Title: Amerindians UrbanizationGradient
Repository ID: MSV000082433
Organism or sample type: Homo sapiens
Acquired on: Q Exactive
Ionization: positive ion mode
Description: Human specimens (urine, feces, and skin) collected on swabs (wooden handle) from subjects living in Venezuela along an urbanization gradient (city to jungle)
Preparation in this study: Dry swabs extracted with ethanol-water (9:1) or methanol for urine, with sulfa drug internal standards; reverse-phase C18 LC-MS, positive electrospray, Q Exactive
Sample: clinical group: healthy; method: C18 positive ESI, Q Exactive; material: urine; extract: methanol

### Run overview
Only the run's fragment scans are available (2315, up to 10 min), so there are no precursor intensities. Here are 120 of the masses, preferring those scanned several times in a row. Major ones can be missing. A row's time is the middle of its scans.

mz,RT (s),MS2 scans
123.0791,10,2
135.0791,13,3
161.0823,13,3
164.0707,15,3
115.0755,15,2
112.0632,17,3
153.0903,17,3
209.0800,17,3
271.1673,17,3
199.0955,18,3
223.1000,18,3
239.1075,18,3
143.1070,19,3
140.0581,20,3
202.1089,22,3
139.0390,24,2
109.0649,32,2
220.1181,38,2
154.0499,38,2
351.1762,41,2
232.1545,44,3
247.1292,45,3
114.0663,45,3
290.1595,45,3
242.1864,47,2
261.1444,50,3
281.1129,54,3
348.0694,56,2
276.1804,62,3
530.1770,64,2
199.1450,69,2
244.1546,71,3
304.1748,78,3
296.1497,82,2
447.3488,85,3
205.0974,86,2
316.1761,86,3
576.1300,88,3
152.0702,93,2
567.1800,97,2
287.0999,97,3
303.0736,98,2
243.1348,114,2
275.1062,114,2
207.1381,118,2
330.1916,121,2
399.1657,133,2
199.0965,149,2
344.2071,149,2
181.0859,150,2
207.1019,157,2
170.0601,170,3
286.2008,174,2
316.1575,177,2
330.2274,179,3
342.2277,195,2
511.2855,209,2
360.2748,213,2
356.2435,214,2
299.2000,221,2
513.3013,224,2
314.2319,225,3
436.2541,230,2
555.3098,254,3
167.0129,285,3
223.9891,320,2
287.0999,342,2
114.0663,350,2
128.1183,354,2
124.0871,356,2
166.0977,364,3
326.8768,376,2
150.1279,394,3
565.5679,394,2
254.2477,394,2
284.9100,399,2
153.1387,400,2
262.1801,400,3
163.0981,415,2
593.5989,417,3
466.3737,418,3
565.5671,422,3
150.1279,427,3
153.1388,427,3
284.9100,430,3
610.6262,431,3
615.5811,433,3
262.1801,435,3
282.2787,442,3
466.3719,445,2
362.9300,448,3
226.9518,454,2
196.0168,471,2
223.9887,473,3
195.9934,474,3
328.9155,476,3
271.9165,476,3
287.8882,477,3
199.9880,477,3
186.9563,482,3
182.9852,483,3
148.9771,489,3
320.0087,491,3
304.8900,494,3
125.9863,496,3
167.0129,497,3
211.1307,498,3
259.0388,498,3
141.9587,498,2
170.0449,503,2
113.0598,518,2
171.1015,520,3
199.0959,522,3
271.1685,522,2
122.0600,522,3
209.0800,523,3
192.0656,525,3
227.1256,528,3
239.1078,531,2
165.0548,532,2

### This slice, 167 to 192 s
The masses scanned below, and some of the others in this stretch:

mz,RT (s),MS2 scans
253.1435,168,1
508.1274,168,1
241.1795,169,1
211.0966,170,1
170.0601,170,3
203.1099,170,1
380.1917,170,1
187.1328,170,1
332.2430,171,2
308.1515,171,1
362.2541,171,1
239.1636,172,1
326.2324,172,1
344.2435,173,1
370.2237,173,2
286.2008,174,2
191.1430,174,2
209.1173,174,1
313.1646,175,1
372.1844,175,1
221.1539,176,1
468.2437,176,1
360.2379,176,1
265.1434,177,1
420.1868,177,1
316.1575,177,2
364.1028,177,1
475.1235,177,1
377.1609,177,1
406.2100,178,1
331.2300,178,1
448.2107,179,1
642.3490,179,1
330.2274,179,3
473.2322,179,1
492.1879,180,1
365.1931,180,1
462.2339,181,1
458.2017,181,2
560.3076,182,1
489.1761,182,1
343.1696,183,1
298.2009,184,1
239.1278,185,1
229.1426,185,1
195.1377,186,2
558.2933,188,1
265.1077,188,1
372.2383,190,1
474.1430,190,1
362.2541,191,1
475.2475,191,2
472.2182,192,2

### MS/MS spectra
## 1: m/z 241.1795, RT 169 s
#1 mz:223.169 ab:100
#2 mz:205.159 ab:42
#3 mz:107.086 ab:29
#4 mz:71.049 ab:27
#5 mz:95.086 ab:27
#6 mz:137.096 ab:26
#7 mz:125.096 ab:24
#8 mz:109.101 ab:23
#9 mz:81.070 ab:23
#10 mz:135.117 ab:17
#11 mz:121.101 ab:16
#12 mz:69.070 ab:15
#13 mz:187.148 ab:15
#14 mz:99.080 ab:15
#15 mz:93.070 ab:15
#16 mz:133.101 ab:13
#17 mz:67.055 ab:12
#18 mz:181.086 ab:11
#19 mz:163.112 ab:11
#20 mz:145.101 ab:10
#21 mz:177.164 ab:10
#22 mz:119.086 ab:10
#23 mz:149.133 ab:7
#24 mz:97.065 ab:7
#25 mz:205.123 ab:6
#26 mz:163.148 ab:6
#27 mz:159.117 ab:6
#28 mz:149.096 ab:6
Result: Level 3: related to FA 18:2;O, with -C4H8 (-56.0626 Da). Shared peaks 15, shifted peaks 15. Likely C14H24O3, observed as [M+H]+. Treat the relationship as a lead only.
Annotated peaks:
- 67.055 C5H7+
- 71.049 C4H7O+
- 81.070 C6H9+
- 93.070 C7H9+
- 95.086 C7H11+
- 97.065 C6H9O+
- 99.080 C6H11O+
- 107.086 C8H11+
- 109.101 C8H13+
- 119.086 C9H11+
- 121.101 C9H13+
- 125.096 C8H13O+
- 135.117 C10H15+
- 145.101 C11H13+
- 149.133 C11H17+ loss of C3H8O3
- 159.117 C12H15+
- 163.112 C11H15O+
- 163.148 C12H19+ loss of C2H6O3
- 177.164 C13H21+ loss of CH2O2 + H2O
- 187.148 C14H19+ loss of 3 H2O
- 205.159 C14H21O+ loss of 2 H2O
- 223.169 C14H23O2+ loss of H2O

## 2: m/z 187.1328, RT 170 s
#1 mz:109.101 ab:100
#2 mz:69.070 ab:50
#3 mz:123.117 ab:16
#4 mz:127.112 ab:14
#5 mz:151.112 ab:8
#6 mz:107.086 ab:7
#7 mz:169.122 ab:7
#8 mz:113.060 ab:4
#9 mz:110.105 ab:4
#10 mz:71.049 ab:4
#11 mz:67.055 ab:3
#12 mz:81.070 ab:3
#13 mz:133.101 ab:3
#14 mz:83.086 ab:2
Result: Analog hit: 6-[(2Z)-pent-2-en-1-yl]oxan-2-one | CCC=CCC1CCCC(=O)O1 | [M+H]+ | delta +18.0106 | +H2O. (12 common, 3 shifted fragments) That gives C10H19O3+. Suggests water added: a hydrated form, or a less dehydrated ion of the same compound. The link is tentative.
Annotated peaks:
- 67.055 C5H7+
- 69.070 C5H9+
- 71.049 C4H7O+
- 81.070 C6H9+
- 83.086 C6H11+
- 107.086 C8H11+
- 109.101 C8H13+ loss of C2H6O3
- 113.060 C6H9O2+ loss of C4H10O
- 123.117 C9H15+ loss of CH2O2 + H2O
- 127.112 C8H15O+ loss of C2H4O2
- 133.101 C10H13+ loss of 3 H2O
- 151.112 C10H15O+ loss of 2 H2O
- 169.122 C10H17O2+ loss of H2O

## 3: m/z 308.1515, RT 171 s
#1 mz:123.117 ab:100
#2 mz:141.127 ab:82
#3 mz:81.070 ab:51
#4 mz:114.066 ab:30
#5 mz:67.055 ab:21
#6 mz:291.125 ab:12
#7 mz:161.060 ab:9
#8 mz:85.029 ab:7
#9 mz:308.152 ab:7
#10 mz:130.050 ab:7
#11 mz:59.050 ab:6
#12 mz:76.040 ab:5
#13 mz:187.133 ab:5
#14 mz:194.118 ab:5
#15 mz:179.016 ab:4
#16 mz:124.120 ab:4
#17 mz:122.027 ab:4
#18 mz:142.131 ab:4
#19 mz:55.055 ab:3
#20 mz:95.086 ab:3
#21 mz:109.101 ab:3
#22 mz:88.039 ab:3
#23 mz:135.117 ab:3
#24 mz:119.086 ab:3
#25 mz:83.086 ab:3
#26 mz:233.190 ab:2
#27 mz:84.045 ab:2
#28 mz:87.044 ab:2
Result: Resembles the [M+H]+ spectrum of 3-hydroxy-8-undecenoic acid (CCC=CCCCCC(O)CC(=O)O, m/z 201.1485); the precursor differs by +C2H5NO2S. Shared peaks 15, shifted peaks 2. Likely C13H25NO5S, observed as [M+H]+. The link is tentative.
Annotated peaks:
- 55.055 C4H7+
- 59.050 C3H7O+
- 67.055 C5H7+
- 81.070 C6H9+
- 83.086 C6H11+
- 95.086 C7H11+
- 119.086 C9H11+
- 123.117 C9H15+
- 141.127 C9H17O+
- 308.152 C13H26NO5S+ precursor

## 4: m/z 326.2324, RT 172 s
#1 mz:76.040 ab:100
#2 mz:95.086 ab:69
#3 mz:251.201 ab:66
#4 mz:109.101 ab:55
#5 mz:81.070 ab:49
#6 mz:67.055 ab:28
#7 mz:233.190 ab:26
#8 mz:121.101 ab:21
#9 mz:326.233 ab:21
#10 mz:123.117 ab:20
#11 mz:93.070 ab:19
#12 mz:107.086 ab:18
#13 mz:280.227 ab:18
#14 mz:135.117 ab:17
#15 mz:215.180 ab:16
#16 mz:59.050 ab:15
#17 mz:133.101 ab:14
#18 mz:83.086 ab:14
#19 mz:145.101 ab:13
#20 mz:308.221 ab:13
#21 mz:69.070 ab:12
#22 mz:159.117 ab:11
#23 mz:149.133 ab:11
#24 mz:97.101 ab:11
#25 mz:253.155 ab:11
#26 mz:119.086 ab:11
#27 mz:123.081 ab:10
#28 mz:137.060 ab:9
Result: Composition C18H32NO4+; not identified further. Estimated probability 0.99. Likely class: Carboxylic acids and derivatives.
Annotated peaks:
- 59.050 C3H7O+
- 67.055 C5H7+
- 69.070 C5H9+
- 76.040 C2H6NO2+
- 81.070 C6H9+
- 83.086 C6H11+
- 93.070 C7H9+
- 95.086 C7H11+
- 97.101 C7H13+
- 107.086 C8H11+
- 109.101 C8H13+
- 119.086 C9H11+
- 121.101 C9H13+
- 123.081 C8H11O+
- 123.117 C9H15+
- 133.101 C10H13+
- 135.117 C10H15+
- 137.060 C8H9O2+
- 145.101 C11H13+
- 149.133 C11H17+
- 159.117 C12H15+
- 215.180 C16H23+
- 233.190 C16H25O+ loss of C2H7NO3
- 251.201 C16H27O2+ loss of C2H5NO2
- 280.227 C17H30NO2+ loss of CH2O2
- 308.221 C18H30NO3+ loss of H2O
- 326.233 C18H32NO4+ precursor

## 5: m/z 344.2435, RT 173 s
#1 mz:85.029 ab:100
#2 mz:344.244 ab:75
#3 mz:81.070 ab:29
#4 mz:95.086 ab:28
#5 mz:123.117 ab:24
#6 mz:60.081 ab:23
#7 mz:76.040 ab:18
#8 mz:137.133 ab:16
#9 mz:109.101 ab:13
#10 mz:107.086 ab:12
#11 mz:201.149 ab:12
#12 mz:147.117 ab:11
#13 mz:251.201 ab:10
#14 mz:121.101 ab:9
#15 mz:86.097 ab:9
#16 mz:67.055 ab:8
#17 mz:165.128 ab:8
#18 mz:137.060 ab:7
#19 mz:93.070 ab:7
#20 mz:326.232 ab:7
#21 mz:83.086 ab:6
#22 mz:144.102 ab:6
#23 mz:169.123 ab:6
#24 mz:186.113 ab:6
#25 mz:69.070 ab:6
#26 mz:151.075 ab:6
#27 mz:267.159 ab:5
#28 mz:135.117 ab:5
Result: acylcarnitine; CAR 11:1;O; C18H33NO5; [M+H]+. Only the carbons, unsaturation and extra oxygens of the chain are known.
Annotated peaks:
- 60.081 C3H10N+
- 67.055 C5H7+
- 69.070 C5H9+
- 76.040 C2H6NO2+
- 81.070 C6H9+
- 83.086 C6H11+
- 85.029 C4H5O2+
- 86.097 C5H12N+
- 93.070 C7H9+
- 95.086 C7H11+
- 107.086 C8H11+
- 109.101 C8H13+
- 121.101 C9H13+
- 123.117 C9H15+
- 135.117 C10H15+
- 137.060 C8H9O2+
- 137.133 C10H17+
- 144.102 C7H14NO2+
- 147.117 C11H15+
- 151.075 C9H11O2+
- 165.128 C11H17O+
- 169.123 C10H17O2+
- 186.113 C9H16NO3+
- 201.149 C11H21O3+
- 251.201 C16H27O2+ loss of C2H7NO3
- 267.159 C15H23O4+
- 326.232 C18H32NO4+ loss of H2O
- 344.244 C18H34NO5+ precursor

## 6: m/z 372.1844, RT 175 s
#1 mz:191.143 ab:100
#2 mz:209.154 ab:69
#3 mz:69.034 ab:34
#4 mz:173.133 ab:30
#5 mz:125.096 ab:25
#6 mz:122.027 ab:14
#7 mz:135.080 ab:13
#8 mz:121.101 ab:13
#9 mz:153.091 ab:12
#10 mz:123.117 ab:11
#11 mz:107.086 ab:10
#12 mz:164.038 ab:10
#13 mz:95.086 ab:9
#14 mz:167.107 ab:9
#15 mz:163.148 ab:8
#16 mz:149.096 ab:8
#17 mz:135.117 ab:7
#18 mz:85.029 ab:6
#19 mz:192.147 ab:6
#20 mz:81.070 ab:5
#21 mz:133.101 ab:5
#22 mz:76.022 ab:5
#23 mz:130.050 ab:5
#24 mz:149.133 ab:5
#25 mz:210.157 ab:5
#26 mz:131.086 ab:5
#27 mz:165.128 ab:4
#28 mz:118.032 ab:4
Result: Ion C18H30NO5S+, likely [M+H]+ of C18H29NO5S; structure open. Estimated probability 0.90. Likely class: Carboxylic acids and derivatives.
Annotated peaks:
- 69.034 C4H5O+
- 76.022 C2H6NS+
- 81.070 C6H9+
- 85.029 C4H5O2+
- 95.086 C7H11+
- 107.086 C8H11+
- 118.032 C4H8NOS+
- 121.101 C9H13+
- 122.027 C3H8NO2S+
- 123.117 C9H15+
- 125.096 C8H13O+
- 130.050 C5H8NO3+
- 131.086 C10H11+
- 133.101 C10H13+
- 135.080 C9H11O+
- 135.117 C10H15+
- 149.096 C10H13O+
- 149.133 C11H17+
- 153.091 C9H13O2+
- 163.148 C12H19+
- 164.038 C5H10NO3S+
- 165.128 C11H17O+
- 167.107 C10H15O2+
- 173.133 C13H17+
- 191.143 C13H19O+
- 209.154 C13H21O2+

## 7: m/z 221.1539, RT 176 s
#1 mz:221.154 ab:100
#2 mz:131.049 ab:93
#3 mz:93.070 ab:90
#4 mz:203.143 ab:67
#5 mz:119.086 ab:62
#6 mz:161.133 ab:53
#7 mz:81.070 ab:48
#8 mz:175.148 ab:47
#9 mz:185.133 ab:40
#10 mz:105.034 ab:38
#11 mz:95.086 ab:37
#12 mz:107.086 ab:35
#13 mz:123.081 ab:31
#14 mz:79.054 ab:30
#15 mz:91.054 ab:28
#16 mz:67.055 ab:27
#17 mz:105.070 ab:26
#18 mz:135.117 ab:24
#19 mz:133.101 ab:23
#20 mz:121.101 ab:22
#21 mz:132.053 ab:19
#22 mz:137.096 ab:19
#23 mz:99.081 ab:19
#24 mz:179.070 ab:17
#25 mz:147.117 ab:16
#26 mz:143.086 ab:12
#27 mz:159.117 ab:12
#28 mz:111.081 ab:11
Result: Composition C14H21O2+; not identified further. Estimated probability 1.00.
Annotated peaks:
- 67.055 C5H7+
- 79.054 C6H7+
- 81.070 C6H9+
- 91.054 C7H7+
- 93.070 C7H9+
- 95.086 C7H11+
- 99.081 C6H11O+
- 105.034 C7H5O+
- 105.070 C8H9+
- 107.086 C8H11+
- 111.081 C7H11O+
- 119.086 C9H11+
- 121.101 C9H13+
- 123.081 C8H11O+ loss of C6H10O
- 133.101 C10H13+ loss of C4H8O2
- 135.117 C10H15+ loss of C4H6O2
- 137.096 C9H13O+ loss of C5H8O
- 143.086 C11H11+
- 147.117 C11H15+ loss of C3H6O2
- 159.117 C12H15+ loss of C2H6O2
- 161.133 C12H17+ loss of C2H4O2
- 175.148 C13H19+ loss of CH2O2
- 185.133 C14H17+ loss of 2 H2O
- 203.143 C14H19O+ loss of H2O
- 221.154 C14H21O2+ precursor

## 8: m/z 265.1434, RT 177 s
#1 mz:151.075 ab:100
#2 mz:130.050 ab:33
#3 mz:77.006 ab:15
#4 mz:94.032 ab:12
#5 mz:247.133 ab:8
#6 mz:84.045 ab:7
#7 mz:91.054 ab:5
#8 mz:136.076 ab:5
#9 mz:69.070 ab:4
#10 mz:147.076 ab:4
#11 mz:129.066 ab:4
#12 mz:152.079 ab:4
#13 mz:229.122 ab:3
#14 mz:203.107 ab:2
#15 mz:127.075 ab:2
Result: [M+H]+ of C15H20O4; a weak lead is Gamma-CEHC, Cc1c(O)cc2c(c1C)OC(C)(CCC(=O)O)CC2 or something close to it. Estimated probability 0.53.
Annotated peaks:
- 69.070 C5H9+
- 91.054 C7H7+
- 151.075 C9H11O2+
- 247.133 C15H19O3+ loss of H2O
Possible structures for C15H20O4 [M+H]+ (probability):
- Gamma-CEHC, Cc1c(O)cc2c(c1C)OC(C)(CCC(=O)O)CC2: 0.30
- Cc1cc(O)c(C)c2c1OC(C)(CCC(=O)O)CC2: 0.09
- not listed: 0.61

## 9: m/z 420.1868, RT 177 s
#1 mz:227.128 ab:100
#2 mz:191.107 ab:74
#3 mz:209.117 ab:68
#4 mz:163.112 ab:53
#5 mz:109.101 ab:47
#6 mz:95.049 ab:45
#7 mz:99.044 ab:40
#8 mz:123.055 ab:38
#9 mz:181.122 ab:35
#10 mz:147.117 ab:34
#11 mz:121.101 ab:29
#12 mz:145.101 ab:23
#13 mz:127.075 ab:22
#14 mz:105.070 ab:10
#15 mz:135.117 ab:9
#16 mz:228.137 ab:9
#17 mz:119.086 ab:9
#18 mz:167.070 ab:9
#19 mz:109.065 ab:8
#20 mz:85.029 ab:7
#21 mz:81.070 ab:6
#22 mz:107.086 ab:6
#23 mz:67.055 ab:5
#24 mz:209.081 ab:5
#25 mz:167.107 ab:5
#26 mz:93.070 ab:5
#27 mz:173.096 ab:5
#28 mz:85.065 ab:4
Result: Ion C18H30NO10+, likely [M+NH4]+ of C18H26O10; structure open. A better scan would help confirm this. Estimated probability 0.87.
Annotated peaks:
- 67.055 C5H7+
- 81.070 C6H9+
- 85.029 C4H5O2+
- 85.065 C5H9O+
- 93.070 C7H9+
- 95.049 C6H7O+
- 99.044 C5H7O2+
- 105.070 C8H9+
- 107.086 C8H11+
- 109.065 C7H9O+
- 109.101 C8H13+
- 119.086 C9H11+
- 121.101 C9H13+
- 127.075 C7H11O2+
- 135.117 C10H15+
- 145.101 C11H13+
- 147.117 C11H15+
- 163.112 C11H15O+
- 167.070 C9H11O3+
- 167.107 C10H15O2+
- 173.096 C12H13O+
- 181.122 C11H17O2+
- 191.107 C12H15O2+
- 209.081 C11H13O4+
- 209.117 C12H17O3+
- 227.128 C12H19O4+

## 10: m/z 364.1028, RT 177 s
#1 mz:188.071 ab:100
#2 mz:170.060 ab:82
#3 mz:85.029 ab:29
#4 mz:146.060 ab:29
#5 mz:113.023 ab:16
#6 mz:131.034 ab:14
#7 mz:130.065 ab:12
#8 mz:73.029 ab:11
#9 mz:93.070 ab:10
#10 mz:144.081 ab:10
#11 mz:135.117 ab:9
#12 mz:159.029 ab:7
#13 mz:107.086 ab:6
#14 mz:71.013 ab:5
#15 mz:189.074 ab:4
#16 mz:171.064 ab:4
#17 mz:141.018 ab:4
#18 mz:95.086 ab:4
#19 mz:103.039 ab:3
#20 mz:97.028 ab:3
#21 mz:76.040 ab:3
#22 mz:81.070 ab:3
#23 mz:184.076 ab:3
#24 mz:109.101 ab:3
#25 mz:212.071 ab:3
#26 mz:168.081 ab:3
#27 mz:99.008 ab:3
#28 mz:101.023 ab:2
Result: Composition C17H18NO8+; not identified further. Estimated probability 0.98.
Annotated peaks:
- 71.013 C3H3O2+
- 73.029 C3H5O2+
- 85.029 C4H5O2+
- 93.070 C7H9+
- 107.086 C8H11+
- 113.023 C5H5O3+
- 130.065 C9H8N+
- 131.034 C5H7O4+
- 144.081 C10H10N+
- 146.060 C9H8NO+
- 159.029 C6H7O5+
- 170.060 C11H8NO+
- 188.071 C11H10NO2+

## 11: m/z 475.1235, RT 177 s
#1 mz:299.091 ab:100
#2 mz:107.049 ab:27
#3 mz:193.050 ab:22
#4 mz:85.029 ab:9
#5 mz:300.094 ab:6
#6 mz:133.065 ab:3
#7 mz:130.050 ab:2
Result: Ion C23H23O11+, likely [M+H]+ of C23H22O11; structure open. Estimated probability 0.73.
Annotated peaks:
- 85.029 C4H5O2+
- 107.049 C7H7O+
- 193.050 C10H9O4+
- 299.091 C17H15O5+

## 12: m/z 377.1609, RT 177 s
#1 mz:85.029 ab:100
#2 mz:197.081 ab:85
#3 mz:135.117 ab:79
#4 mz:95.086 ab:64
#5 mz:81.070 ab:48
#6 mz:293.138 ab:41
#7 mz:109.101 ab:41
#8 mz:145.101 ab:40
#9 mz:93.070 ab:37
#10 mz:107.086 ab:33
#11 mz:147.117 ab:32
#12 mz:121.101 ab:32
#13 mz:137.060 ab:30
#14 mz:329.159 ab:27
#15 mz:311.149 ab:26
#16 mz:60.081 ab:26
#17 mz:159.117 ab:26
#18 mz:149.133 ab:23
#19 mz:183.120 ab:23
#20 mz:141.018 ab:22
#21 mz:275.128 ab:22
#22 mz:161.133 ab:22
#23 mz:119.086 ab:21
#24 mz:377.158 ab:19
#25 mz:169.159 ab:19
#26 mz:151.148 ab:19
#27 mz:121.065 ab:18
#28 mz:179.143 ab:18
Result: Best ion formula, uncertain: C20H25O7+. A better scan would help confirm this. Estimated probability 0.70.
Annotated peaks:
- 81.070 C6H9+
- 85.029 C4H5O2+
- 93.070 C7H9+
- 95.086 C7H11+
- 107.086 C8H11+
- 109.101 C8H13+
- 119.086 C9H11+
- 121.065 C8H9O+
- 121.101 C9H13+
- 135.117 C10H15+
- 137.060 C8H9O2+
- 141.018 C6H5O4+
- 145.101 C11H13+
- 147.117 C11H15+
- 149.133 C11H17+
- 151.148 C11H19+
- 159.117 C12H15+
- 161.133 C12H17+
- 179.143 C12H19O+
- 197.081 C10H13O4+
- 275.128 C16H19O4+
- 293.138 C16H21O5+ loss of C4H4O2
- 311.149 C16H23O6+ loss of C4H2O
- 377.158 C20H25O7+ precursor

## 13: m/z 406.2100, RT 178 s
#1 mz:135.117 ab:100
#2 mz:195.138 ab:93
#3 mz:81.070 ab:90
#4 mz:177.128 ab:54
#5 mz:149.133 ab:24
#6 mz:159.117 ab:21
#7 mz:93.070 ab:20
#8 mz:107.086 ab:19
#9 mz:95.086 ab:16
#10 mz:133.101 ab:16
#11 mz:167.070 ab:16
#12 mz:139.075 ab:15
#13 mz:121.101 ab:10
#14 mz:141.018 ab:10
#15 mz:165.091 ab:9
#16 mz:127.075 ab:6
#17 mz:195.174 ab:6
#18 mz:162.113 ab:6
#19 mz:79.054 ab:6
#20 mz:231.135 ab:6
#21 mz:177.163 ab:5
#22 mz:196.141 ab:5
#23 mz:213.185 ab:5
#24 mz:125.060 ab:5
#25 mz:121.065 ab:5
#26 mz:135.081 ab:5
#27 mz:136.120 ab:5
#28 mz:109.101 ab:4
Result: Fragments with one fitting formula: 162.113 C7H16NO3+, 159.117 C12H15+, 149.133 C11H17+, 135.117 C10H15+, 133.101 C10H13+, 127.075 C7H11O2+, 125.060 C7H9O2+, 121.101 C9H13+, 107.086 C8H11+, 95.086 C7H11+, 93.070 C7H9+, 81.070 C6H9+, 79.054 C6H7+.

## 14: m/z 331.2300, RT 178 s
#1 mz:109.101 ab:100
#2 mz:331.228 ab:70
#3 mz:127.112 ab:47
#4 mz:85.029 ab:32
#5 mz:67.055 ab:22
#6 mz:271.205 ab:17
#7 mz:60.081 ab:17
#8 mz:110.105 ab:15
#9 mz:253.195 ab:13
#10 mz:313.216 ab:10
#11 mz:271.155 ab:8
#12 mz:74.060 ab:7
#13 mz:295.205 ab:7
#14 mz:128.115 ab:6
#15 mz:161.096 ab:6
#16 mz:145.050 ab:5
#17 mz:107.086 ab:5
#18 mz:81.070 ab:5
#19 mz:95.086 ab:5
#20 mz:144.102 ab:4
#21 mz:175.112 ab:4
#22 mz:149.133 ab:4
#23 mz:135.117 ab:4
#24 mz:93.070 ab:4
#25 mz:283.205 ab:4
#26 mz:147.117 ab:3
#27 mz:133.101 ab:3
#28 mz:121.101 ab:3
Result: Fragments with one fitting formula: 127.112 C8H15O+, 109.101 C8H13+, 107.086 C8H11+, 85.029 C4H5O2+, 74.060 C3H8NO+, 67.055 C5H7+, 60.081 C3H10N+.

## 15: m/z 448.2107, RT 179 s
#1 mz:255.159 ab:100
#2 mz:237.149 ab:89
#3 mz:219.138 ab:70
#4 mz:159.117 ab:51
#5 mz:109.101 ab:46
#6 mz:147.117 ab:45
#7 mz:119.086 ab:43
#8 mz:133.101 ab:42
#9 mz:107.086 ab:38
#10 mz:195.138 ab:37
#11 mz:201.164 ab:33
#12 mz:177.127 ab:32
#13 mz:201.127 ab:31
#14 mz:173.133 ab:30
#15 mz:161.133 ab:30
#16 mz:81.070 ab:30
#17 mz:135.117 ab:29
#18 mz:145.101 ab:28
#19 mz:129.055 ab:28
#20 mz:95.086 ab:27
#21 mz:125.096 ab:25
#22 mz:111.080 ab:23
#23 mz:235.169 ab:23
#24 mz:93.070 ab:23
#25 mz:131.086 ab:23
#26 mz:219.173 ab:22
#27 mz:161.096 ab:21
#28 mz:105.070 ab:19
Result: Fragments with one fitting formula: 173.133 C13H17+, 161.133 C12H17+, 159.117 C12H15+, 147.117 C11H15+, 145.101 C11H13+, 135.117 C10H15+, 133.101 C10H13+, 131.086 C10H11+, 129.055 C6H9O3+, 125.096 C8H13O+, 119.086 C9H11+, 111.080 C7H11O+, 109.101 C8H13+, 107.086 C8H11+, 105.070 C8H9+, 95.086 C7H11+, 93.070 C7H9+, 81.070 C6H9+. Candidate ion formulas, none certain: C19H34N3O7S+, score 0.38; C27H30NO5+, score 0.22.

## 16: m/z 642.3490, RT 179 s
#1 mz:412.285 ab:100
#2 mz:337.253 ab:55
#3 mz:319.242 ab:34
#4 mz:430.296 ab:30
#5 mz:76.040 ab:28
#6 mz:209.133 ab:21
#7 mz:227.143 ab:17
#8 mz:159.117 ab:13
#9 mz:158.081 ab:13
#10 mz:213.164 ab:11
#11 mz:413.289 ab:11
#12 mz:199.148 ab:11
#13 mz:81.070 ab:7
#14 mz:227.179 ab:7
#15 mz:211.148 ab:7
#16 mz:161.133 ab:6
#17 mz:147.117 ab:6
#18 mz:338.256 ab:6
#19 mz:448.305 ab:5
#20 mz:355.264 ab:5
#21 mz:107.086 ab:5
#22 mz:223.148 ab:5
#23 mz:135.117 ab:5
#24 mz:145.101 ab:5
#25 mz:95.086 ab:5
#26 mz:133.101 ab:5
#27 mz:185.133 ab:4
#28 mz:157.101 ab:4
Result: [M+H]+ of C32H51NO12; a weak lead is CC(CCC(=O)NCC(=O)O)C1CCC2C3C(O)CC4CC(OC5OC(C(=O)O)C(O)C(O)C5O)CCC4(C)C3CC(O)C12C or something close to it. Estimated probability 0.52. Likely class: Steroids and steroid derivatives.
Annotated peaks:
- 76.040 C2H6NO2+
- 81.070 C6H9+
- 95.086 C7H11+
- 107.086 C8H11+
- 133.101 C10H13+
- 135.117 C10H15+
- 145.101 C11H13+
- 147.117 C11H15+
- 157.101 C12H13+
- 158.081 C7H12NO3+
- 159.117 C12H15+
- 161.133 C12H17+
- 185.133 C14H17+
- 199.148 C15H19+
- 209.133 C16H17+
- 211.148 C16H19+
- 213.164 C16H21+
- 223.148 C17H19+
- 227.143 C16H19O+
- 227.179 C17H23+
- 319.242 C24H31+
- 337.253 C24H33O+
- 355.264 C24H35O2+
- 412.285 C26H38NO3+
- 430.296 C26H40NO4+
- 448.305 C26H42NO5+
Possible structures for C32H51NO12 [M+H]+ (probability):
- CC(CCC(=O)NCC(=O)O)C1CCC2C3C(O)CC4CC(OC5OC(C(=O)O)C(O)C(O)C5O)CCC4(C)C3CC(O)C12C: 0.13
- CC(CCC(=O)NCC(=O)O)C1CCC2C3CCC4CC(OC5OC(C(=O)O)C(O)C(O)C5O)CC(O)C4(C)C3CC(O)C12C: 0.04
- CC(CCC(=O)NCC(=O)O)C1CCC2C3C(O)CC4CC(O)CCC4(C)C3CC(OC3OC(C(=O)O)C(O)C(O)C3O)C12C (in silico): 0.03
- not listed: 0.80

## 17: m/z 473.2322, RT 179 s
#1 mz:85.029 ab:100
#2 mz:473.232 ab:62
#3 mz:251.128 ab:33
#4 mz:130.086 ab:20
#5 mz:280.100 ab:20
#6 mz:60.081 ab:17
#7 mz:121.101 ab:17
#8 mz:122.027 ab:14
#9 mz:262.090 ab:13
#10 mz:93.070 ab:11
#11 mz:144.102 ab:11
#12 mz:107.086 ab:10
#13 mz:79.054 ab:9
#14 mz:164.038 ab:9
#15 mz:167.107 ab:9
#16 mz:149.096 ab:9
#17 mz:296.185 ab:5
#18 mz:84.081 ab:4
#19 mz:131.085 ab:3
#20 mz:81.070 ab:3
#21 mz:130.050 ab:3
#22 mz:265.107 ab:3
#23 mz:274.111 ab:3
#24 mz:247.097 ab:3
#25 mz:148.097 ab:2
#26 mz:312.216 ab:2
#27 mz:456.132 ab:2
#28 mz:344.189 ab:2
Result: Best ion formula, uncertain: C22H37N2O7S+. Estimated probability 0.78.
Annotated peaks:
- 60.081 C3H10N+
- 79.054 C6H7+
- 85.029 C4H5O2+
- 93.070 C7H9+
- 107.086 C8H11+
- 121.101 C9H13+
- 122.027 C3H8NO2S+
- 130.086 C6H12NO2+
- 144.102 C7H14NO2+
- 149.096 C10H13O+
- 164.038 C5H10NO3S+
- 167.107 C10H15O2+
- 251.128 C14H19O4+
- 280.100 C14H18NO3S+
- 296.185 C16H26NO4+
- 473.232 C22H37N2O7S+ precursor
Possible structures for C22H36N2O7S [M+H]+ (probability):
- CCC=CCC=CC(CC(=O)OC(CC(=O)[O-])C[N+](C)(C)C)SCC(NC(C)=O)C(=O)O (in silico): 0.13
- not listed: 0.87

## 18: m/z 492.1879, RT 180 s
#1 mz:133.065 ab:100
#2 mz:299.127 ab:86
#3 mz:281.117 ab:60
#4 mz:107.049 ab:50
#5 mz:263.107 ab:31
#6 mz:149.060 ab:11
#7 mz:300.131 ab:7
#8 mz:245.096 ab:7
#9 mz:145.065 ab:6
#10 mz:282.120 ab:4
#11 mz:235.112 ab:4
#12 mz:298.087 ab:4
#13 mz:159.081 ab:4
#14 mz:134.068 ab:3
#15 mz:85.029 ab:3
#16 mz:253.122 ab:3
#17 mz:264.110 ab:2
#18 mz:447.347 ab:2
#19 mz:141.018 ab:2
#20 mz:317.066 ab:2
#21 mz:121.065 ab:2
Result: [M+NH4]+ of C24H26O10; a weak lead is Enterolactone 3''-glucuronide, O=C1OCC(Cc2cccc(OC3OC(C(=O)O)C(O)C(O)C3O)c2)C1Cc1cccc(O)c1 or something close to it. Estimated probability 0.52. Likely class: Lignan glycosides.
Annotated peaks:
- 107.049 C7H7O+
- 133.065 C9H9O+
- 145.065 C10H9O+
- 149.060 C9H9O2+
- 235.112 C17H15O+
- 245.096 C18H13O+
- 263.107 C18H15O2+
- 281.117 C18H17O3+
- 299.127 C18H19O4+
Possible structures for C24H26O10 [M+NH4]+ (probability):
- Enterolactone 3''-glucuronide, O=C1OCC(Cc2cccc(OC3OC(C(=O)O)C(O)C(O)C3O)c2)C1Cc1cccc(O)c1: 0.26
- Enterolactone 3'-glucuronide, O=C1OCC(Cc2cccc(O)c2)C1Cc1cccc(OC2OC(C(=O)O)C(O)C(O)C2O)c1: 0.24
- not listed: 0.50

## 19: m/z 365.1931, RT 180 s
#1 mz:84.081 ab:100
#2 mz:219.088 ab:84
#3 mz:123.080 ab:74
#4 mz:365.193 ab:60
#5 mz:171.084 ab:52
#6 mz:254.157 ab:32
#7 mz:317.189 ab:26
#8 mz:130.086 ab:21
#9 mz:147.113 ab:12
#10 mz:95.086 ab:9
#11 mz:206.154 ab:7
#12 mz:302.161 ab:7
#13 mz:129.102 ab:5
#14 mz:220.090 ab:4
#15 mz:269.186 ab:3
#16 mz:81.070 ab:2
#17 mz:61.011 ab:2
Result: Losses from the precursor: CH4S to 317.189. Candidate ion formulas, none certain: C16H33N2O3S2+, score 0.83; C16H25N6O4+, score 0.10. If right, neutral C16H32N2O3S2, [M+H]+. Assuming C16H33N2O3S2+: assigned product ions: 317.189 C15H29N2O3S+, 302.161 C15H28NOS2+, 254.157 C14H24NOS+, 219.088 C10H19OS2+, 206.154 C13H20NO+, 171.084 C9H15OS+, 147.113 C6H15N2O2+, 130.086 C6H12NO2+, 129.102 C6H13N2O+, 123.080 C8H11O+, 95.086 C7H11+, 84.081 C5H10N+.

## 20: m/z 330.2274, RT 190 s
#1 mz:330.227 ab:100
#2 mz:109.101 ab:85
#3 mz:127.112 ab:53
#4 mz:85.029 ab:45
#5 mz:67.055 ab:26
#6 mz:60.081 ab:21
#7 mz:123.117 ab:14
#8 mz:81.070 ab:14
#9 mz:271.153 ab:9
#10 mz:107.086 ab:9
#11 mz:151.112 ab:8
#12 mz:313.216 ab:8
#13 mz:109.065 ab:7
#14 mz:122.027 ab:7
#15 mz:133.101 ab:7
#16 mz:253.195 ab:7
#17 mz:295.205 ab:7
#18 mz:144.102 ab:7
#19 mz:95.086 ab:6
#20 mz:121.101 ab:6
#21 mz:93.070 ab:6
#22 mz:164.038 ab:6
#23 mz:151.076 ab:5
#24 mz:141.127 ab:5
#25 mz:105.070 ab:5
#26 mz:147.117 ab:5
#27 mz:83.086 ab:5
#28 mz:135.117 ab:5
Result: CAR 10:1;O, C17H31NO5, [M+H]+; acylcarnitine by its class-specific fragments.
Annotated peaks:
- 60.081 C3H10N+
- 67.055 C5H7+
- 81.070 C6H9+
- 83.086 C6H11+
- 85.029 C4H5O2+
- 93.070 C7H9+
- 95.086 C7H11+
- 105.070 C8H9+
- 107.086 C8H11+
- 109.065 C7H9O+
- 109.101 C8H13+
- 121.101 C9H13+
- 123.117 C9H15+
- 127.112 C8H15O+
- 133.101 C10H13+
- 135.117 C10H15+
- 141.127 C9H17O+
- 144.102 C7H14NO2+
- 147.117 C11H15+
- 151.076 C9H11O2+
- 151.112 C10H15O+
- 271.153 C14H23O5+ loss of C3H9N
- 330.227 C17H32NO5+ precursor

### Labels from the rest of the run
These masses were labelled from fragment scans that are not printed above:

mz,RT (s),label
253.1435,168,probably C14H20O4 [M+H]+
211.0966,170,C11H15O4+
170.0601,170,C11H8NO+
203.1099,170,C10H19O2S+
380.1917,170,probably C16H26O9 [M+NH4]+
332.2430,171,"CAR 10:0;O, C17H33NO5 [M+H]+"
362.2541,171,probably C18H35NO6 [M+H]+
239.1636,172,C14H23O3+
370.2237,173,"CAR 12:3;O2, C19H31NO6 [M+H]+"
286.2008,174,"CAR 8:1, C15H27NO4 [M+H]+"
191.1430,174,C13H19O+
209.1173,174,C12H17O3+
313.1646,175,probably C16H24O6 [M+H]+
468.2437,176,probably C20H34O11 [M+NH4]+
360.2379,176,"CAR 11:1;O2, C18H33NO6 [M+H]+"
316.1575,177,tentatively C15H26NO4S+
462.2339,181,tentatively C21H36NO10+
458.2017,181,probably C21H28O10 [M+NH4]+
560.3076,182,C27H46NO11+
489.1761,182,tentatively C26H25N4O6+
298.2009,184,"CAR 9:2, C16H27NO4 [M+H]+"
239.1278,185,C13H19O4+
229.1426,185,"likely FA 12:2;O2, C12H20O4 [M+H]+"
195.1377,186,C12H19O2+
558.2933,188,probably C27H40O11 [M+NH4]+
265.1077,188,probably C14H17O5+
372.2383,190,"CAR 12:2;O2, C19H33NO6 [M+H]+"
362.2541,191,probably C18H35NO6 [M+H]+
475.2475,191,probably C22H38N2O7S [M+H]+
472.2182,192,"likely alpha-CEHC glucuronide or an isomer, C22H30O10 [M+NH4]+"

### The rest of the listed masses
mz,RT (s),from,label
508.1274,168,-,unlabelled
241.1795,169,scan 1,probably C14H24O3 [M+H]+
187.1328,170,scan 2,C10H19O3+
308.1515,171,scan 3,probably C13H25NO5S [M+H]+
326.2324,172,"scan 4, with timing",probably [M+H-H2O]+ of the molecule that gives 344.2435 (CAR 11:1;O)
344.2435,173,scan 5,"CAR 11:1;O, C18H33NO5 [M+H]+"
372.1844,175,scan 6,probably C18H29NO5S [M+H]+
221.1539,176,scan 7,C14H21O2+
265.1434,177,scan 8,"tentatively Gamma-CEHC or an isomer, C15H20O4 [M+H]+"
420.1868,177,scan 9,probably C18H26O10 [M+NH4]+
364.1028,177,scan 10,C17H18NO8+
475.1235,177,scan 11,probably C23H22O11 [M+H]+
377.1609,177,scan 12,tentatively C20H25O7+
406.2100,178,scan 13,unlabelled
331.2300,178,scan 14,unlabelled
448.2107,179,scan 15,unlabelled
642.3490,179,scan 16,"tentatively CC(CCC(=O)NCC(=O)O)C1CCC2C3C(O)CC4CC(OC5OC(C(=O)O)C(O)C(O)C5O)CCC4(C)C3CC(O)C12C or an isomer, C32H51NO12 [M+H]+"
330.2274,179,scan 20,"CAR 10:1;O, C17H31NO5 [M+H]+"
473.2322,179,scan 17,tentatively C22H37N2O7S+
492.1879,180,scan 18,"tentatively Enterolactone 3''-glucuronide or an isomer, C24H26O10 [M+NH4]+"
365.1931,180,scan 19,unlabelled
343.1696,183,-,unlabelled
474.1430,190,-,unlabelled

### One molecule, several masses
- At 173 s, 2 masses probably come from one molecule, CAR 11:1;O (C18H33NO5): 344.2435 [M+H]+ and 326.2324 [M+H-H2O]+.